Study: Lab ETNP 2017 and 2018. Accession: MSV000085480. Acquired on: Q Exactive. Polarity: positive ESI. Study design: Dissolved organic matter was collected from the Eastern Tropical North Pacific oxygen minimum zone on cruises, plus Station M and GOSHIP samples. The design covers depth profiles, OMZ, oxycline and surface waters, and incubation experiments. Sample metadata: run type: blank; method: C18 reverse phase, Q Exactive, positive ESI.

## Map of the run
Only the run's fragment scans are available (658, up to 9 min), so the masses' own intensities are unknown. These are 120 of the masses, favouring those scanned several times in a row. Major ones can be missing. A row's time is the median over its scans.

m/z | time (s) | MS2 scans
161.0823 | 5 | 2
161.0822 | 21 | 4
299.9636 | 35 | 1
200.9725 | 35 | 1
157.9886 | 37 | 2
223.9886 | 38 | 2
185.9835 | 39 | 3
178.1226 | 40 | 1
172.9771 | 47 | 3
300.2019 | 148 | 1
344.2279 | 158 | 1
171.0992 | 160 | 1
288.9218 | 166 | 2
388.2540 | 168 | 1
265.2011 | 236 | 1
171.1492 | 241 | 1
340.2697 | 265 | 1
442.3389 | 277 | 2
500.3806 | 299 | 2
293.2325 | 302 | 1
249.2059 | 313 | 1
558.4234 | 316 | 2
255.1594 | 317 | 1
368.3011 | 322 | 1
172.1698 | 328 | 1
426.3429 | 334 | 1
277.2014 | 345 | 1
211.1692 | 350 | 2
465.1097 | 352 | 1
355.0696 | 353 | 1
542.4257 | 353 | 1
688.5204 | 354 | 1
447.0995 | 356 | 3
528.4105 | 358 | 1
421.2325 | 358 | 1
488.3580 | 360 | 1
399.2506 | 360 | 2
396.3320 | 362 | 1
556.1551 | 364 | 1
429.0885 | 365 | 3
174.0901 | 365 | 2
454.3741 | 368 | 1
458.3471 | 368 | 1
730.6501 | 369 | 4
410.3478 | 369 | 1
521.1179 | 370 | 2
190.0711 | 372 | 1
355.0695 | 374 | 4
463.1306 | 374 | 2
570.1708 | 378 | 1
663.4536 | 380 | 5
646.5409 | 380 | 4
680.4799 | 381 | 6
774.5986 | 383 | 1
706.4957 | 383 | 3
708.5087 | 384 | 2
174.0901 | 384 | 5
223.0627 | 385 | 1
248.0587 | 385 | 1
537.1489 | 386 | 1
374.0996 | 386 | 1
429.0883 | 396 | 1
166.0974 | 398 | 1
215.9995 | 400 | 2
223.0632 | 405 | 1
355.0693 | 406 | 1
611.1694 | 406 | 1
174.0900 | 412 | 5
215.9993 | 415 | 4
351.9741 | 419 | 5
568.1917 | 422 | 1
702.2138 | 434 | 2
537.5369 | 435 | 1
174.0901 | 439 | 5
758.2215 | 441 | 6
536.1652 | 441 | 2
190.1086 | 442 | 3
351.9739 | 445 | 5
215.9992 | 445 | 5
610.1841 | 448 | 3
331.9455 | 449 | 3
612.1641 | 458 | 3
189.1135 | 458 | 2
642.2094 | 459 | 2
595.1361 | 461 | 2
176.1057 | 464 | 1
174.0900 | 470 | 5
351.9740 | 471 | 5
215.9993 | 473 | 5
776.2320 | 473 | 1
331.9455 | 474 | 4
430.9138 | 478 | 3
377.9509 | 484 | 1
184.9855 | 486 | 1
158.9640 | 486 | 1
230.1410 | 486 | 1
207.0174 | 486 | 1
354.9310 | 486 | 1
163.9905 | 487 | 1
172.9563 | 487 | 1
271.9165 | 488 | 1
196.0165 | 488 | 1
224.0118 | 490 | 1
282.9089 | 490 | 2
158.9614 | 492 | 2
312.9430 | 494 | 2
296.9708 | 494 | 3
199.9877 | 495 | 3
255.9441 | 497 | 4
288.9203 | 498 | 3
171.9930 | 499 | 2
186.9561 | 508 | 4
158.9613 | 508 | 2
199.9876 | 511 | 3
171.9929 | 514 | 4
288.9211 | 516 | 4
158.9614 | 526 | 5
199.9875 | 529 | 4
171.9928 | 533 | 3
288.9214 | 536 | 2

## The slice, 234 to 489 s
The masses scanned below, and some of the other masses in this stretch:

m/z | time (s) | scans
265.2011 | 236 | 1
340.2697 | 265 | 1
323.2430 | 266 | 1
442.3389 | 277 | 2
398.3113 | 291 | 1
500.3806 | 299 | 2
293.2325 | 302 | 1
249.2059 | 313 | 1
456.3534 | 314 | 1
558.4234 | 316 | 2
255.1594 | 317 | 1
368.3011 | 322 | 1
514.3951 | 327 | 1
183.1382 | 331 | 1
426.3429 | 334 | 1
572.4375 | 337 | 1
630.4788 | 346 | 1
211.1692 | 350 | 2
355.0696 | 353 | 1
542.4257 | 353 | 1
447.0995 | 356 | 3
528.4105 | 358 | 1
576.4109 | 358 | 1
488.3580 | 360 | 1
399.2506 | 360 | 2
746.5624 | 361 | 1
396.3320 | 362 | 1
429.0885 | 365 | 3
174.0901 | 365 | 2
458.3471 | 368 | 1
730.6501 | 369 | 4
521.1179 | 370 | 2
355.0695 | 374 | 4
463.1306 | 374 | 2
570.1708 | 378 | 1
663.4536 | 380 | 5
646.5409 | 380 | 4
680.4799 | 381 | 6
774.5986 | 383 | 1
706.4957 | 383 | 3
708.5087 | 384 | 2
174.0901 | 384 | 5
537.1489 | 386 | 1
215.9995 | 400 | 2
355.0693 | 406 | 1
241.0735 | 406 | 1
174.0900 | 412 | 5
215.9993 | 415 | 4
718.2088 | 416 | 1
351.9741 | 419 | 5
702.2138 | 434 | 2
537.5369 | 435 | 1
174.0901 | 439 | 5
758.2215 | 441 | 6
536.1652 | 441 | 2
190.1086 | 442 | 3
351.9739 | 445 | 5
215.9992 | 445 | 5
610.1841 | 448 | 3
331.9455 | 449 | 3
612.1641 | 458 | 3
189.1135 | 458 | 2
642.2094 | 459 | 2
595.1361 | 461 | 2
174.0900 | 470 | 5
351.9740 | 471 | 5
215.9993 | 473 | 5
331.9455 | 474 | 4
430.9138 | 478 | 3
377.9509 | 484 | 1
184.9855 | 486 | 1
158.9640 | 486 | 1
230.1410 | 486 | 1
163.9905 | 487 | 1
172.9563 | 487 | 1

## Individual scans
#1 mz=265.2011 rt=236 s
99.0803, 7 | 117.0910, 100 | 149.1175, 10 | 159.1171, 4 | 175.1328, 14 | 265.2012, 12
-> Ion C13H29O5+, likely [M+H]+ of C13H28O5; structure open. Confidence 0.99. Likely class: Organooxygen compounds.
Candidates for C13H28O5 [M+H]+, with the chance of each: 3-[3-[3-(3-methoxypropoxy)propoxy]propoxy]propan-1-ol, COCCCOCCCOCCCOCCCO, p=10% | 2-[2-[2-(2-methoxypropoxy)propoxy]propoxy]propan-1-ol, COC(C)COC(C)COC(C)COC(C)CO, p=9% | COCC(C)OCC(C)OCC(C)OCC(C)O, p=6% | none of these, p=75%
Peaks: 265.2012 C13H29O5+ (precursor) | 175.1328 C9H19O3+ loss of C4H10O2 | 149.1175 C7H17O3+ | 117.0910 C6H13O2+ | 99.0803 C6H11O+

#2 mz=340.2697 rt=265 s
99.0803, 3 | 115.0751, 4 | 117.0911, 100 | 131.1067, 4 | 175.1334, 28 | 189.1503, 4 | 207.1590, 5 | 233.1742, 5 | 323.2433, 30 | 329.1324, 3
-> Ion C16H38NO6+, likely [M+NH4]+ of C16H34O6; structure open. Confidence 0.99. Likely class: Organooxygen compounds.
Candidates for C16H34O6 [M+NH4]+, with the chance of each: COCC(C)OCC(C)OCC(C)OCC(C)OCC(C)O, p=17% | COCCCOCCCOCCCOCCCOCCCO (in silico), p=14% | COC(C)COC(C)COC(C)COC(C)COC(C)CO, p=12% | none of these, p=57%
Peaks: 323.2433 C16H35O6+ loss of NH3 | 207.1590 C10H23O4+ | 175.1334 C9H19O3+ | 117.0911 C6H13O2+ | 115.0751 C6H11O2+

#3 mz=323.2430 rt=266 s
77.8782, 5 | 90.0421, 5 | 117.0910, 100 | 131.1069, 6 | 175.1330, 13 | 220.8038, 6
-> Appears at about the same time as scan 2, and the two masses fit one molecule, C16H34O6, as [M+NH4]+ there and [M+H]+ here. That would make the ion C16H35O6+.
Peaks: 175.1330 C9H19O3+ | 131.1069 C7H15O2+ | 117.0910 C6H13O2+

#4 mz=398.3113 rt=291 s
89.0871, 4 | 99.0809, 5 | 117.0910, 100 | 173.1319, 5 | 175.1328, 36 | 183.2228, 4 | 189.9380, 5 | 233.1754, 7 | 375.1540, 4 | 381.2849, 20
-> Ion C19H44NO7+, likely [M+NH4]+ of C19H40O7; structure open. Confidence 0.98.
Candidates for C19H40O7 [M+NH4]+, with the chance of each: COCC(C)OCC(C)OCC(C)OCC(C)OCC(C)OCC(C)O, p=24% | COC(C)COC(C)COC(C)COC(C)COC(C)COC(C)CO, p=19% | COCCCOCCCOCCCOCCCOCCCOCCCO, p=3% | none of these, p=54%
Peaks: 381.2849 C19H41O7+ loss of NH3 | 175.1328 C9H19O3+ | 173.1319 C13H17+ | 117.0910 C6H13O2+ | 99.0809 C6H11O+

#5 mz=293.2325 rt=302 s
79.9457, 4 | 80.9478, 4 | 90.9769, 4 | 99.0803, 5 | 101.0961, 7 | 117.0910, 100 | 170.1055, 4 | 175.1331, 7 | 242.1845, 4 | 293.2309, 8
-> Ion C15H33O5+, likely [M+H]+ of C15H32O5; structure open. Confidence 0.97.
Candidates for C15H32O5 [M+H]+, with the chance of each: CC(O)COC(C)COC(C)COC(C)COC(C)C, p=15% | CC(C)OC(C)COC(C)COC(C)COC(C)CO, p=4% | none of these, p=81%
Peaks: 293.2309 C15H33O5+ (precursor) | 175.1331 C9H19O3+ | 117.0910 C6H13O2+ | 101.0961 C6H13O+ | 99.0803 C6H11O+

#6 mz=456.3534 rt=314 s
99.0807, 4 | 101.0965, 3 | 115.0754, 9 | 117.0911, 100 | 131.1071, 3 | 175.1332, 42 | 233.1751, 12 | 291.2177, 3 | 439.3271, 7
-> Ion C22H50NO8+, likely [M+NH4]+ of C22H46O8; structure open. Confidence 0.97.
Candidates for C22H46O8 [M+NH4]+, with the chance of each: COC(C)COC(C)COC(C)COC(C)COC(C)COC(C)COC(C)CO, p=9% | COCC(C)OCC(C)OCC(C)OCC(C)OCC(C)OCC(C)OCC(C)O, p=7% | none of these, p=84%
Peaks: 439.3271 C22H47O8+ loss of NH3 | 233.1751 C12H25O4+ | 175.1332 C9H19O3+ | 117.0911 C6H13O2+ | 115.0754 C6H11O2+

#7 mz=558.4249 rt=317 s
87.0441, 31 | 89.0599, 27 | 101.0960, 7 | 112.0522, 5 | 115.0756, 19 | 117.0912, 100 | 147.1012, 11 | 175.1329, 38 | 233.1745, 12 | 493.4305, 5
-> Ion C27H60NO10+, likely [M+NH4]+ of C27H56O10; structure open. Confidence 0.96.
Candidates for C27H56O10 [M+NH4]+, with the chance of each: PPG (9), CC(O)COC(C)COC(C)COC(C)COC(C)COC(C)COC(C)COC(C)COC(C)CO, p=17% | none of these, p=83%
Peaks: 233.1745 C12H25O4+ | 175.1329 C9H19O3+ | 147.1012 C7H15O3+ | 117.0912 C6H13O2+ | 115.0756 C6H11O2+ | 101.0960 C6H13O+ | 89.0599 C4H9O2+ | 87.0441 C4H7O2+

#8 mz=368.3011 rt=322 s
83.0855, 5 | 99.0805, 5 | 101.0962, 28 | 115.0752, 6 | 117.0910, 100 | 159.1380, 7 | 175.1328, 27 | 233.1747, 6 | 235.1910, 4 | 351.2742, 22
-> Ion C18H42NO6+, likely [M+NH4]+ of C18H38O6; structure open. Confidence 0.97.
Candidates for C18H38O6 [M+NH4]+, with the chance of each: CCCOCC(C)OCC(C)OCC(C)OCC(C)OCC(C)O, p=16% | CC(O)COC(C)COC(C)COC(C)COC(C)COC(C)C (in silico), p=13% | CCCOC(C)COC(C)COC(C)COC(C)COC(C)CO, p=11% | CCCOCCCOCCCOCCCOCCCOCCCO, p=10% | none of these, p=50%
Peaks: 351.2742 C18H39O6+ loss of NH3 | 235.1910 C12H27O4+ | 175.1328 C9H19O3+ | 159.1380 C9H19O2+ | 117.0910 C6H13O2+ | 115.0752 C6H11O2+ | 101.0962 C6H13O+ | 99.0805 C6H11O+ | 83.0855 C6H11+

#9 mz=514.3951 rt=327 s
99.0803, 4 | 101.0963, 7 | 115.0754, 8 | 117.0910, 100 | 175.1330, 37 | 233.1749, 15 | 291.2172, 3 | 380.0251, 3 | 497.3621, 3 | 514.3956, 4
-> Ion C25H56NO9+, likely [M+NH4]+ of C25H52O9; structure open. Confidence 0.98. Likely class: Organooxygen compounds.
Candidates for C25H52O9 [M+NH4]+, with the chance of each: COC(C)COC(C)COC(C)COC(C)COC(C)COC(C)COC(C)COC(C)CO, p=17% | COCC(C)OCC(C)OCC(C)OCC(C)OCC(C)OCC(C)OCC(C)OCC(C)O, p=14% | none of these, p=69%
Peaks: 514.3956 C25H56NO9+ (precursor) | 233.1749 C12H25O4+ | 175.1330 C9H19O3+ | 117.0910 C6H13O2+ | 115.0754 C6H11O2+ | 101.0963 C6H13O+ | 99.0803 C6H11O+

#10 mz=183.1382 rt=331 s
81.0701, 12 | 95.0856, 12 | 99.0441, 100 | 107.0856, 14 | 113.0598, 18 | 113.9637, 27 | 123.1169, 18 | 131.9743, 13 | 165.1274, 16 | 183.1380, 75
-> Composition C11H19O2+; not identified further. Confidence 1.00.
Peaks: 183.1380 C11H19O2+ (precursor) | 165.1274 C11H17O+ loss of H2O | 123.1169 C9H15+ loss of C2H4O2 | 113.0598 C6H9O2+ loss of C5H10 | 107.0856 C8H11+ loss of C3H8O2 | 99.0441 C5H7O2+ loss of C6H12 | 95.0856 C7H11+ loss of C4H8O2 | 81.0701 C6H9+

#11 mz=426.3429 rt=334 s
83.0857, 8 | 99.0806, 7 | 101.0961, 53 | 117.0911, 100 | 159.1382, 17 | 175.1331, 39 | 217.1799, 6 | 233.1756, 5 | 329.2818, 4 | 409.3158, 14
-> Ion C21H48NO7+, likely [M+NH4]+ of C21H44O7; structure open. Confidence 0.98. Likely class: Organooxygen compounds.
Candidates for C21H44O7 [M+NH4]+, with the chance of each: CC(O)COC(C)COC(C)COC(C)COC(C)COC(C)COC(C)C (in silico), p=14% | CC(C)OC(C)COC(C)COC(C)COC(C)COC(C)COC(C)CO, p=6% | CCCOCC(C)OCC(C)OCC(C)OCC(C)OCC(C)OCC(C)O (in silico), p=5% | CCCOC(C)COC(C)COC(C)COC(C)COC(C)COC(C)CO (in silico), p=3% | none of these, p=72%
Peaks: 409.3158 C21H45O7+ loss of NH3 | 233.1756 C12H25O4+ | 217.1799 C12H25O3+ | 175.1331 C9H19O3+ | 159.1382 C9H19O2+ | 117.0911 C6H13O2+ | 101.0961 C6H13O+ | 99.0806 C6H11O+ | 83.0857 C6H11+

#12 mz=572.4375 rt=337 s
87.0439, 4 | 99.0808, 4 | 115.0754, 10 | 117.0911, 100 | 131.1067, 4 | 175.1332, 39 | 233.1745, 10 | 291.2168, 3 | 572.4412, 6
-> Ion C28H62NO10+, likely [M+NH4]+ of C28H58O10; structure open. Confidence 0.97.
Candidates for C28H58O10 [M+NH4]+, with the chance of each: COCC(C)OCC(C)OCC(C)OCC(C)OCC(C)OCC(C)OCC(C)OCC(C)OCC(C)O, p=41% | COC(C)COC(C)COC(C)COC(C)COC(C)COC(C)COC(C)COC(C)COC(C)CO, p=28% | none of these, p=31%
Peaks: 572.4412 C28H62NO10+ (precursor) | 233.1745 C12H25O4+ | 175.1332 C9H19O3+ | 117.0911 C6H13O2+ | 115.0754 C6H11O2+

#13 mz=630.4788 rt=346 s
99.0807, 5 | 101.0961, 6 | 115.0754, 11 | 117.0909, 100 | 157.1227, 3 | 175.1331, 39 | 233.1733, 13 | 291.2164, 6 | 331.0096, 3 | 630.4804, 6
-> Ion C31H68NO11+, likely [M+NH4]+ of C31H64O11; structure open. Confidence 0.96. Likely class: Organooxygen compounds.
Candidates for C31H64O11 [M+NH4]+, with the chance of each: COC(C)COC(C)COC(C)COC(C)COC(C)COC(C)COC(C)COC(C)COC(C)COC(C)CO, p=34% | COCC(C)OCC(C)OCC(C)OCC(C)OCC(C)OCC(C)OCC(C)OCC(C)OCC(C)OCC(C)O (in silico), p=7% | none of these, p=59%
Peaks: 630.4804 C31H68NO11+ (precursor) | 291.2164 C15H31O5+ | 175.1331 C9H19O3+ | 117.0909 C6H13O2+ | 115.0754 C6H11O2+ | 101.0961 C6H13O+ | 99.0807 C6H11O+

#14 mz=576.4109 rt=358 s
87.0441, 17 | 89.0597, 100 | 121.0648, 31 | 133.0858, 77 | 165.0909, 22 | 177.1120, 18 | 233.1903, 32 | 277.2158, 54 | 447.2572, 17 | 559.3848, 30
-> Tentatively Anapoe-X-114, CC(C)(C)CC(C)(C)c1ccc(OCCOCCOCCOCCOCCOCCOCCOCCO)cc1 (C30H54O9, [M+NH4]+). Confidence 0.52.
Candidates for C30H54O9 [M+NH4]+, with the chance of each: Anapoe-X-114, CC(C)(C)CC(C)(C)c1ccc(OCCOCCOCCOCCOCCOCCOCCOCCO)cc1, p=52% | CCCCCCCCc1ccc(OCCOCCOCCOCCOCCOCCOCCOCCO)cc1, p=11% | none of these, p=37%
Peaks: 559.3848 C30H55O9+ loss of NH3 | 447.2572 C22H39O9+ | 277.2158 C18H29O2+ | 233.1903 C16H25O+ | 177.1120 C8H17O4+ | 165.0909 C10H13O2+ | 133.0858 C6H13O3+ | 121.0648 C8H9O+ | 89.0597 C4H9O2+ | 87.0441 C4H7O2+

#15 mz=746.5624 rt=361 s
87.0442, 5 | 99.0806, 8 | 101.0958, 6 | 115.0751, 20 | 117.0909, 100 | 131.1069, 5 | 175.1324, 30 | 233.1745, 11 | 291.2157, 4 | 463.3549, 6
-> Ion C37H80NO13+, likely [M+NH4]+ of C37H76O13; structure open. Confidence 0.96.
Candidates for C37H76O13 [M+NH4]+, with the chance of each: COC(C)COC(C)COC(C)COC(C)COC(C)COC(C)COC(C)COC(C)COC(C)COC(C)COC(C)COC(C)CO, p=20% | COCC(C)OCC(C)OCC(C)OCC(C)OCC(C)OCC(C)OCC(C)OCC(C)OCC(C)OCC(C)OCC(C)OCC(C)O (in silico), p=6% | COC(C)COC(C)COC(C)COC(C)COC(C)COC(C)COC(C)COC(C)COC(C)COC(C)COC(C)COOC(C)C, p=3% | none of these, p=71%
Peaks: 233.1745 C12H25O4+ | 175.1324 C9H19O3+ | 131.1069 C7H15O2+ | 117.0909 C6H13O2+ | 115.0751 C6H11O2+ | 101.0958 C6H13O+ | 99.0806 C6H11O+ | 87.0442 C4H7O2+

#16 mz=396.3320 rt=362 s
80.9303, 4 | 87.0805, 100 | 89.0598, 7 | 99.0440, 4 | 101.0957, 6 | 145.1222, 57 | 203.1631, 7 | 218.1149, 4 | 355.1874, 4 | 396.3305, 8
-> Ion formula probably C20H46NO6+. Confidence 0.78.
Peaks: 396.3305 C20H46NO6+ (precursor) | 145.1222 C8H17O2+ | 101.0957 C6H13O+ | 89.0598 C4H9O2+ | 87.0805 C5H11O+

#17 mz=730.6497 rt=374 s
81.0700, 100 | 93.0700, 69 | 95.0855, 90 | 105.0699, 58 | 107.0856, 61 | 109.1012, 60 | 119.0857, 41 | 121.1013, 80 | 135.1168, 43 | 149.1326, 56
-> Ion C50H84NO2+, likely [M+NH4]+ of C50H80O2; structure open. Confidence 0.92. Likely class: Prenol lipids.
Peaks: 149.1326 C11H17+ | 135.1168 C10H15+ | 121.1013 C9H13+ | 119.0857 C9H11+ | 109.1012 C8H13+ | 107.0856 C8H11+ | 105.0699 C8H9+ | 95.0855 C7H11+ | 93.0700 C7H9+ | 81.0700 C6H9+

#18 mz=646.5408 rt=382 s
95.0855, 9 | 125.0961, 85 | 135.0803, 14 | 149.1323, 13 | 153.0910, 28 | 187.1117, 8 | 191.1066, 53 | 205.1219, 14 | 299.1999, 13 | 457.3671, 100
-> Ion C40H72NO5+, likely [M+NH4]+ of C40H68O5; structure open. Confidence 0.92.
Peaks: 457.3671 C30H49O3+ | 299.1999 C20H27O2+ | 205.1219 C13H17O2+ | 191.1066 C12H15O2+ | 187.1117 C13H15O+ | 153.0910 C9H13O2+ | 149.1323 C11H17+ | 135.0803 C9H11O+ | 125.0961 C8H13O+ | 95.0855 C7H11+

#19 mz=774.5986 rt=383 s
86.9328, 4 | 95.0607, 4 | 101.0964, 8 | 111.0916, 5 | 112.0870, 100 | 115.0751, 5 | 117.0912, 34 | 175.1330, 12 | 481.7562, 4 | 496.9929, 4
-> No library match. No confident formula.

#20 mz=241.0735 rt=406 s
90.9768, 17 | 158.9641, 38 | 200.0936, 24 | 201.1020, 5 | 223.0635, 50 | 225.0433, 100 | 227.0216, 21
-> Reads as siloxane background ion. Confidence 0.95.

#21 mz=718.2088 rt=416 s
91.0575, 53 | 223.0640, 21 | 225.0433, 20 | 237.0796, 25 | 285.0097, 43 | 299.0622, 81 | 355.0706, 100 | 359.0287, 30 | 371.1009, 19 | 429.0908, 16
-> Reads as siloxane background ion. Confidence 0.95.

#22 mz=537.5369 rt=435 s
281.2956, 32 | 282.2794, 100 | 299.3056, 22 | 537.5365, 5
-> [M+H]+ of C34H68N2O2; a weak lead is N-[2-(hexadecanoylamino)ethyl]hexadecanamide, CCCCCCCCCCCCCCCC(=O)NCCNC(=O)CCCCCCCCCCCCCCC or something close to it. Confidence 0.61.
Peaks: 537.5365 C34H69N2O2+ (precursor) | 299.3056 C18H39N2O+ | 282.2794 C18H36NO+ | 281.2956 C18H37N2+

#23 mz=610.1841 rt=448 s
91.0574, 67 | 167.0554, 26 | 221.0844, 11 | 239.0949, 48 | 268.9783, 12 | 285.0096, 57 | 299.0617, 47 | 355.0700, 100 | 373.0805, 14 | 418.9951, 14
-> Reads as siloxane background ion. Confidence 0.95.

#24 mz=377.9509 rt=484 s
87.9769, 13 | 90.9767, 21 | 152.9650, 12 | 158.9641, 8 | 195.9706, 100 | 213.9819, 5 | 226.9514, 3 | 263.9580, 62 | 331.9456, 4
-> Reads as inorganic or metal-containing ion. Confidence 0.80.

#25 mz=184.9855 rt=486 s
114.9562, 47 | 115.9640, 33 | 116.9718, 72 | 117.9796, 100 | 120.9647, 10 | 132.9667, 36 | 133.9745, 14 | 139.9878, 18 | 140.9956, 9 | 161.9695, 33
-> Reads as inorganic or metal-containing ion. Confidence 0.80.

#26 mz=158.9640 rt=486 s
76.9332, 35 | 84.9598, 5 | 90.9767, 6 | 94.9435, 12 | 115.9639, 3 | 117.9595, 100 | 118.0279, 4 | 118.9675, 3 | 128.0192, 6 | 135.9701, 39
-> Reads as salt cluster ion. Confidence 0.80.

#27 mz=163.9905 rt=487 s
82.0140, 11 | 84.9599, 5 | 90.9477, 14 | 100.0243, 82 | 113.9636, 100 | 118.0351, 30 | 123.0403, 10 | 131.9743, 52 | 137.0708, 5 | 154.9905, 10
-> Likely iron adduct ion: FeC5H6N3+. Confidence 0.90.

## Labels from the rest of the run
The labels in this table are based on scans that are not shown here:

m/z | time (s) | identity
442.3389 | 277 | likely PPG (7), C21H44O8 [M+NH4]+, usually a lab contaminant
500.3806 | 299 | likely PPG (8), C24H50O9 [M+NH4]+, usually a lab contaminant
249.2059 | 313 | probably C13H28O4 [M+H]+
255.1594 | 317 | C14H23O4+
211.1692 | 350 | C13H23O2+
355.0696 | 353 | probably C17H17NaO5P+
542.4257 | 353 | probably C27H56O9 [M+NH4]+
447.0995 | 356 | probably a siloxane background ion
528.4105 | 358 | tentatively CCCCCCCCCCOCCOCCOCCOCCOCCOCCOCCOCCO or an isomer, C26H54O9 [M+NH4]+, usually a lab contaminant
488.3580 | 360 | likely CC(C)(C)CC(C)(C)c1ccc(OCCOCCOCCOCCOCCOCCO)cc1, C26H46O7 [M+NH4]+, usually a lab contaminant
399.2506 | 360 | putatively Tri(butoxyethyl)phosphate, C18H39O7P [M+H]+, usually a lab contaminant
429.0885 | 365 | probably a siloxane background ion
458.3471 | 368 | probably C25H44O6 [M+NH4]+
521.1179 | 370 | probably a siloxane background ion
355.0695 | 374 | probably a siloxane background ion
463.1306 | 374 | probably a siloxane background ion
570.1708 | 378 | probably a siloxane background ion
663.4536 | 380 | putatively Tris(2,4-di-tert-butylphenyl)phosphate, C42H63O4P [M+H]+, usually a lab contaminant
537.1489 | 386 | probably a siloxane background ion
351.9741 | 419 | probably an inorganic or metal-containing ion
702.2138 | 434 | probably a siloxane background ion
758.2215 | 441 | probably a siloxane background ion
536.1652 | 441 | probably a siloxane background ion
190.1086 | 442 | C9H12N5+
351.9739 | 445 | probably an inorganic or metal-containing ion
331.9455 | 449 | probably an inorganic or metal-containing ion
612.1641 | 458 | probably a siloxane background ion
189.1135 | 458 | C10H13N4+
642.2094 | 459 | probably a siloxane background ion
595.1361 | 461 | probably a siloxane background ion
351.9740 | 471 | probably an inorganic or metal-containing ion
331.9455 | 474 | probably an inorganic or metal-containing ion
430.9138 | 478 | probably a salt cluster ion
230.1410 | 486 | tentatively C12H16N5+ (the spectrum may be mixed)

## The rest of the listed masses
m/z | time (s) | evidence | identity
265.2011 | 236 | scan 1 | probably C13H28O5 [M+H]+
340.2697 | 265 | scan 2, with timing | probably [M+NH4]+ of the molecule that gives 323.2430 (C16H34O6)
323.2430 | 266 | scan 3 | probably C16H34O6 [M+H]+
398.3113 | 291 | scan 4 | probably C19H40O7 [M+NH4]+
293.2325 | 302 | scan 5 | probably C15H32O5 [M+H]+
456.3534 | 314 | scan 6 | probably C22H46O8 [M+NH4]+
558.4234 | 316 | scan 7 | probably C27H56O10 [M+NH4]+
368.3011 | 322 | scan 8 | probably C18H38O6 [M+NH4]+
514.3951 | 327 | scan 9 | probably C25H52O9 [M+NH4]+
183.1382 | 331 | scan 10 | C11H19O2+
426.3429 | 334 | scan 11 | probably C21H44O7 [M+NH4]+
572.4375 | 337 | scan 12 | probably C28H58O10 [M+NH4]+
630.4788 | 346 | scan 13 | probably C31H64O11 [M+NH4]+
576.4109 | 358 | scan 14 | tentatively Anapoe-X-114, C30H54O9 [M+NH4]+, usually a lab contaminant
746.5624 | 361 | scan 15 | probably C37H76O13 [M+NH4]+
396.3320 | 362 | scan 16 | tentatively C20H46NO6+
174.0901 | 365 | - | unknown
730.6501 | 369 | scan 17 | probably C50H80O2 [M+NH4]+
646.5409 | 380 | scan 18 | probably C40H68O5 [M+NH4]+
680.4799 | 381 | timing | probably [M+NH4]+ of the molecule that gives 663.4536 (putatively Tris(2,4-di-tert-butylphenyl)phosphate), usually a lab contaminant
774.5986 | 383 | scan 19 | unknown
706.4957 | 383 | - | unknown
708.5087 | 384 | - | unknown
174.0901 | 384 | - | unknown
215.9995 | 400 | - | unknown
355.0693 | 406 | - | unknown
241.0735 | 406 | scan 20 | probably a siloxane background ion
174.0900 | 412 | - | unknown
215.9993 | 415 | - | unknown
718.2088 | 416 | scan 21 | probably a siloxane background ion
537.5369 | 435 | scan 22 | tentatively N-[2-(hexadecanoylamino)ethyl]hexadecanamide or an isomer, C34H68N2O2 [M+H]+, usually a lab contaminant
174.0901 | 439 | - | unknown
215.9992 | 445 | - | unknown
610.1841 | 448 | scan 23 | probably a siloxane background ion
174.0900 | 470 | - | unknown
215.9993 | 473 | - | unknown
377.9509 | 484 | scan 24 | probably an inorganic or metal-containing ion
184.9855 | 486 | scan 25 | probably an inorganic or metal-containing ion
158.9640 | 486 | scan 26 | probably a salt cluster ion
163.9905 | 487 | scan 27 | probably an iron adduct ion
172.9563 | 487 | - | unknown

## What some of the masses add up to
- At 266 s, 2 masses probably come from one molecule, C16H34O6: 323.2430 [M+H]+ and 340.2697 [M+NH4]+.
- At 380 s, 2 masses probably come from one molecule, putatively Tris(2,4-di-tert-butylphenyl)phosphate (C42H63O4P), usually a lab contaminant: 663.4536 [M+H]+ and 680.4799 [M+NH4]+.